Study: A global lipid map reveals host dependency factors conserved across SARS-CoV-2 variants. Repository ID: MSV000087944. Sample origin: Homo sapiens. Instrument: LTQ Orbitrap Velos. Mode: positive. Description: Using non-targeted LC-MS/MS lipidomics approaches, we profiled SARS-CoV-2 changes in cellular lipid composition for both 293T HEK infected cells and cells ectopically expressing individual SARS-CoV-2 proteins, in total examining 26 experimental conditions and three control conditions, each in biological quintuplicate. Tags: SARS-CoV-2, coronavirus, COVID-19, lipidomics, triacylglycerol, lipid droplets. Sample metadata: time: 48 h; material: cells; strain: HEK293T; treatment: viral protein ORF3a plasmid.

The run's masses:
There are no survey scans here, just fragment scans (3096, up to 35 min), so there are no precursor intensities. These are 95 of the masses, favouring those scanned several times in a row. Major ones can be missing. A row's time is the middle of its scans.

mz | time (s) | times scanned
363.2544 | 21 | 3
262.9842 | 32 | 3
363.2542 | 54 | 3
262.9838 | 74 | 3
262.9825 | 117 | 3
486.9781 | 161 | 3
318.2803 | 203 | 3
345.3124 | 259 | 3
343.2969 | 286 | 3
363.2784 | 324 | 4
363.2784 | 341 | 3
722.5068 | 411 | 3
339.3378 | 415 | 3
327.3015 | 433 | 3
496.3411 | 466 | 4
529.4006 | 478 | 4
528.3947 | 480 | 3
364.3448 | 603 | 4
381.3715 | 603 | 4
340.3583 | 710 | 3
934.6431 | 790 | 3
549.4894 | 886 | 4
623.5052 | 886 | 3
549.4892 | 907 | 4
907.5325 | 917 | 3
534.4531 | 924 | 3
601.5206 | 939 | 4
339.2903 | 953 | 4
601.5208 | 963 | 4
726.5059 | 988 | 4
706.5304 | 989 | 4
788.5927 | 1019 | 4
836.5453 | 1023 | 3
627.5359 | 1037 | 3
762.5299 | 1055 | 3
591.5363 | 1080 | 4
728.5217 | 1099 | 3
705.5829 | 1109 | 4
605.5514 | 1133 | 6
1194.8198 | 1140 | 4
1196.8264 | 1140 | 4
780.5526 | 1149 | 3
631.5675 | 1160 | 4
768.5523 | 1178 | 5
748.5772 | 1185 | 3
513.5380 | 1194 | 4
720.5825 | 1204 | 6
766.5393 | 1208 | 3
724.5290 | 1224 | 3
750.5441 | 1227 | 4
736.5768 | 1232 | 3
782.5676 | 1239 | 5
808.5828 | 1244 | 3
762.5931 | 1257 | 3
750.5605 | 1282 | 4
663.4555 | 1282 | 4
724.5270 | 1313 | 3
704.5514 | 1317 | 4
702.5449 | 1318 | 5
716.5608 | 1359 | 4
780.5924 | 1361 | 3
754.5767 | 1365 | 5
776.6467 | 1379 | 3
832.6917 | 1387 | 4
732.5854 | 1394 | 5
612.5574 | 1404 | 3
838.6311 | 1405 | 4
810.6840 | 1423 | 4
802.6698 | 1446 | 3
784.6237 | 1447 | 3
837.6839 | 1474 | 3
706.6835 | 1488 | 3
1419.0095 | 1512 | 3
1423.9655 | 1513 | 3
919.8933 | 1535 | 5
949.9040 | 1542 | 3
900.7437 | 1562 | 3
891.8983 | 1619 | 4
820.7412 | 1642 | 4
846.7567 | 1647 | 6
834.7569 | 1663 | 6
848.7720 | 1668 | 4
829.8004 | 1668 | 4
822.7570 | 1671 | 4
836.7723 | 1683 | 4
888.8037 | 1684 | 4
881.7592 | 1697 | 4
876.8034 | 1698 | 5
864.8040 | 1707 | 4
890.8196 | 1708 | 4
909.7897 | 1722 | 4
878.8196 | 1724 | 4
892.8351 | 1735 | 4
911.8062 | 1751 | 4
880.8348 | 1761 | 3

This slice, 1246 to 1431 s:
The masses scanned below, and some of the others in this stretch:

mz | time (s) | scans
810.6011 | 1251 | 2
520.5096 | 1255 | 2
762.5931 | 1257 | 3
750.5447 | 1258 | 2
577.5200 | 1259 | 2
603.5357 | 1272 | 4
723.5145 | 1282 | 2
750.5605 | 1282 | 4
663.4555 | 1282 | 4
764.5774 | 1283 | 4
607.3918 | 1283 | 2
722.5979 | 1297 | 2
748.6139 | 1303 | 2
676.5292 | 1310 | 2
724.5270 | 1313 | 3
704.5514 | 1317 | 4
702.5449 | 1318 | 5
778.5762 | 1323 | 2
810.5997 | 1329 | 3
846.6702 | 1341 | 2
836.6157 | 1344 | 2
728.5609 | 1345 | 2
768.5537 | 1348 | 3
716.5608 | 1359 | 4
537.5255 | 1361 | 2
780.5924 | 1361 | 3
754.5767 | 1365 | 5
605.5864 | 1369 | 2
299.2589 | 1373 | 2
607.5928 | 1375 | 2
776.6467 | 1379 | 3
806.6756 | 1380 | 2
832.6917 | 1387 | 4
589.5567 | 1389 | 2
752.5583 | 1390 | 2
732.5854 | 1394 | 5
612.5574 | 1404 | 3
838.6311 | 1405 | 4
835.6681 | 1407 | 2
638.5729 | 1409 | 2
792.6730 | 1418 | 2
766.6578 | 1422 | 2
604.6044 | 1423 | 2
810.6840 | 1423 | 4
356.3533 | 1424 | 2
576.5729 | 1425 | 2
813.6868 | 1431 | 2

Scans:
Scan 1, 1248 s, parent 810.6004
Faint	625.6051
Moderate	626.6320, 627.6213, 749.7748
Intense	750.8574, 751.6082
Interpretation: Tentative composition C46H85NO8P+. A better scan would help confirm this. Much of the strong signal is not assigned to this ion.

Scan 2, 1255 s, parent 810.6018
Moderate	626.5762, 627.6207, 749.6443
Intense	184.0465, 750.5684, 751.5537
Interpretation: Tentative composition C46H85NO8P+. A better scan would help confirm this. Much of the strong signal is not assigned to this ion.

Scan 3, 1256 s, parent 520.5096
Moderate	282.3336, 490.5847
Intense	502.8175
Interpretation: Composition C34H66NO2+; not identified further. A better scan would help confirm this. Much of the strong signal is not assigned to this ion.

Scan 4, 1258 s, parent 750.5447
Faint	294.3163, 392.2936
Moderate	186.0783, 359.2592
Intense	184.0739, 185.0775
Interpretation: Tentative composition C43H77NO7P+. (p = 0.82).
Assigned peaks:
  359.2592 C23H35O3+
  184.0739 C5H15NO4P+

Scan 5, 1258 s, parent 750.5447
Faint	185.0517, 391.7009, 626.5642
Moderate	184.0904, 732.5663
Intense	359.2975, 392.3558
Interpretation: Tentative composition C43H77NO7P+. A better scan would help confirm this.

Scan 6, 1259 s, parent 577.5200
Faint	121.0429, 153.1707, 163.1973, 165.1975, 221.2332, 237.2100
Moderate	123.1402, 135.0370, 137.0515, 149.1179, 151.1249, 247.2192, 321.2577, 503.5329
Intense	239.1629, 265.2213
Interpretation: Tentative composition C37H69O4+. A better scan would help confirm this. Much of the strong signal is not assigned to this ion.

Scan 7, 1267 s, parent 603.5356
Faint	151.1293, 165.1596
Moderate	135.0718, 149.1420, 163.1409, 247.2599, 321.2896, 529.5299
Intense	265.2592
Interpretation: Tentative composition C39H71O4+. Much of the strong signal is not assigned to this ion.

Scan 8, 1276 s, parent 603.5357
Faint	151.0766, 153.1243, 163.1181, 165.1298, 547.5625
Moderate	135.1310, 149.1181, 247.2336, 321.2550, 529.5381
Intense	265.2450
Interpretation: Tentative composition C39H71O4+. Much of the strong signal is not assigned to this ion.

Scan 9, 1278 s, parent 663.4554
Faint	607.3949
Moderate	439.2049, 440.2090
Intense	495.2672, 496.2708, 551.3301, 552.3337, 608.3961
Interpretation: [M+H]+ of C42H63O4P, probably Tris(2,4-di-tert-butylphenyl)phosphate, CC(C)(C)c1ccc(OP(=O)(Oc2ccc(C(C)(C)C)cc2C(C)(C)C)Oc2ccc(C(C)(C)C)cc2C(C)(C)C)c(C(C)(C)C)c1.

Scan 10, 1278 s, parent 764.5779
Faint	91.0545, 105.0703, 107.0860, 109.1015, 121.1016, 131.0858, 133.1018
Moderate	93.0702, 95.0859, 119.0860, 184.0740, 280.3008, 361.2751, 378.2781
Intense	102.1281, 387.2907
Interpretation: Small ions: 119.0860 C9H11+, 102.1281 C6H16N+, 95.0859 C7H11+, 93.0702 C7H9+. No confident formula. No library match.

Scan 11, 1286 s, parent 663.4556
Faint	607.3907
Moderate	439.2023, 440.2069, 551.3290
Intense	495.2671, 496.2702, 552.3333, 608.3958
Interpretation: [M+H]+ of C42H63O4P, probably Tris(2,4-di-tert-butylphenyl)phosphate, CC(C)(C)c1ccc(OP(=O)(Oc2ccc(C(C)(C)C)cc2C(C)(C)C)Oc2ccc(C(C)(C)C)cc2C(C)(C)C)c(C(C)(C)C)c1.

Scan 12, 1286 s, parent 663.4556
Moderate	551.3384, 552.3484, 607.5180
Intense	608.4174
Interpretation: [M+H]+ of C42H63O4P, probably Tris(2,4-di-tert-butylphenyl)phosphate, CC(C)(C)c1ccc(OP(=O)(Oc2ccc(C(C)(C)C)cc2C(C)(C)C)Oc2ccc(C(C)(C)C)cc2C(C)(C)C)c(C(C)(C)C)c1. A better scan would help confirm this. (p = 0.77).
Possible structures for C42H63O4P [M+H]+ (probability):
  0.77 Tris(2,4-di-tert-butylphenyl)phosphate, CC(C)(C)c1ccc(OP(=O)(Oc2ccc(C(C)(C)C)cc2C(C)(C)C)Oc2ccc(C(C)(C)C)cc2C(C)(C)C)c(C(C)(C)C)c1
  0.23 other

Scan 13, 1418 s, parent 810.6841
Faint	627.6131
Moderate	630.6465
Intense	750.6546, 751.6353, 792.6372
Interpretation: Tentative composition C48H92NO8+. A better scan would help confirm this.

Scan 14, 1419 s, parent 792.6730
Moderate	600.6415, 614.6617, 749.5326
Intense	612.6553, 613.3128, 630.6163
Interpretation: Composition C48H90NO7+; not identified further. A better scan would help confirm this.

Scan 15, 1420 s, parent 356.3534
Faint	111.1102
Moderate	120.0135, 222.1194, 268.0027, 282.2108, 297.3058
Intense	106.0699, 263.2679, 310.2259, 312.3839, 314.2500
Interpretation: Tentative composition C22H46NO2+. Much of the strong signal is not assigned to this ion.

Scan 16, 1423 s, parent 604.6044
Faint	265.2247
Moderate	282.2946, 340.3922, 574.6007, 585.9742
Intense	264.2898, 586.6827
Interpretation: Tentative composition C40H78NO2+. A better scan would help confirm this. Much of the strong signal is not assigned to this ion.

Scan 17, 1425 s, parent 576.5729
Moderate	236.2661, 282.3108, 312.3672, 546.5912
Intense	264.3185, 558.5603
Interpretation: Tentative composition C38H74NO2+. Much of the strong signal is not assigned to this ion.

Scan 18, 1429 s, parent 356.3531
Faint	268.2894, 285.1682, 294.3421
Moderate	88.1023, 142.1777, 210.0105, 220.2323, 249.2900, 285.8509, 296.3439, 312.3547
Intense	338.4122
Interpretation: Composition C22H46NO2+; not identified further. Much of the strong signal is not assigned to this ion.

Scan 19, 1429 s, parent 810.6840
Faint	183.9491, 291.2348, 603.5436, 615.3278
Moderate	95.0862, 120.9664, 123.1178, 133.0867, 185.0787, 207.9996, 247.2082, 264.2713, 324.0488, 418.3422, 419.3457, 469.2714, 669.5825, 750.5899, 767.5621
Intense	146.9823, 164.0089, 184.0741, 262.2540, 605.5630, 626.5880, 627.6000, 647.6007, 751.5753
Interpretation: Small ions: 133.0867 C6H13O3+, 95.0862 C7H11+. No confident formula. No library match.

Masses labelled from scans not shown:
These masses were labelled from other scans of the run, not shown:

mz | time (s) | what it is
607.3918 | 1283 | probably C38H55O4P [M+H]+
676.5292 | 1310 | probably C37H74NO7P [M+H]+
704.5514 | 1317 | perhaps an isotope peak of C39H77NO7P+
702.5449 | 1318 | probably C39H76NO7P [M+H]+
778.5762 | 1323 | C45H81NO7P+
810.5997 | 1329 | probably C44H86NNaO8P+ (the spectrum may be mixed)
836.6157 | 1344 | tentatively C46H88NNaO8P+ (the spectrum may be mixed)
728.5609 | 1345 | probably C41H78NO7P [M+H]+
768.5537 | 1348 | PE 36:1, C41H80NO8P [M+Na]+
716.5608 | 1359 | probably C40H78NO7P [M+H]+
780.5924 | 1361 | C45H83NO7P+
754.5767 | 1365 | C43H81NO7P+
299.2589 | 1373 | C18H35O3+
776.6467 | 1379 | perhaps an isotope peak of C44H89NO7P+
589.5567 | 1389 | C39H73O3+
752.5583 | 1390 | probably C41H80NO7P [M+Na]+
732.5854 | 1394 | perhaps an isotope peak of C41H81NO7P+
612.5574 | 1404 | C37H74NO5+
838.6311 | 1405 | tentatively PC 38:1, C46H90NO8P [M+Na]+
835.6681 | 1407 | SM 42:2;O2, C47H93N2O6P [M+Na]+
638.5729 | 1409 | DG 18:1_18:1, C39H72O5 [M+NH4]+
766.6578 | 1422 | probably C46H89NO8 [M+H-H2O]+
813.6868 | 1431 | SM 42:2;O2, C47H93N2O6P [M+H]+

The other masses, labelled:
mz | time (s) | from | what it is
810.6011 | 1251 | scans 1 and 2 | tentatively C46H85NO8P+ (the spectrum may be mixed)
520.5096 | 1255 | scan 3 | probably C34H66NO2+ (the spectrum may be mixed)
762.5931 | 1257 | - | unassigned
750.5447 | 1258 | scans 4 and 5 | tentatively C43H77NO7P+
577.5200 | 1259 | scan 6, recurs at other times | tentatively C37H69O4+ (the spectrum may be mixed) (perhaps background, or a peak's tail)
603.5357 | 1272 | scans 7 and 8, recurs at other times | tentatively C39H71O4+ (the spectrum may be mixed) (perhaps background, or a peak's tail)
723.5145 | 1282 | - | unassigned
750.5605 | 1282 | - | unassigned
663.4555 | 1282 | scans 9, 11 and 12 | likely Tris(2,4-di-tert-butylphenyl)phosphate, C42H63O4P [M+H]+, usually a lab contaminant
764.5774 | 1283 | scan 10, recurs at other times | unassigned (perhaps background, or a peak's tail)
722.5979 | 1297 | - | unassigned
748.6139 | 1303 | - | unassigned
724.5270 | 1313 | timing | probably [M+Na]+ of the molecule that gives 702.5449 (C39H76NO7P)
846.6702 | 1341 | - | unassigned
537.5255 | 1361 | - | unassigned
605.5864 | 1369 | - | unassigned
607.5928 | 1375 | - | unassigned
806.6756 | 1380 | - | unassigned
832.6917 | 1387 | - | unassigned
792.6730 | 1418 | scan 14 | probably C48H90NO7+
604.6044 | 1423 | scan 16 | tentatively C40H78NO2+ (the spectrum may be mixed)
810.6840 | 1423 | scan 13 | tentatively C48H92NO8+
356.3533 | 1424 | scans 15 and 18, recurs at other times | tentatively C22H46NO2+ (the spectrum may be mixed) (perhaps background, or a peak's tail)
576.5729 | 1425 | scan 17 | tentatively C38H74NO2+ (the spectrum may be mixed)

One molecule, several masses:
- At 1318 s, 2 masses probably come from one molecule, C39H76NO7P: 702.5449 [M+H]+ and 724.5270 [M+Na]+.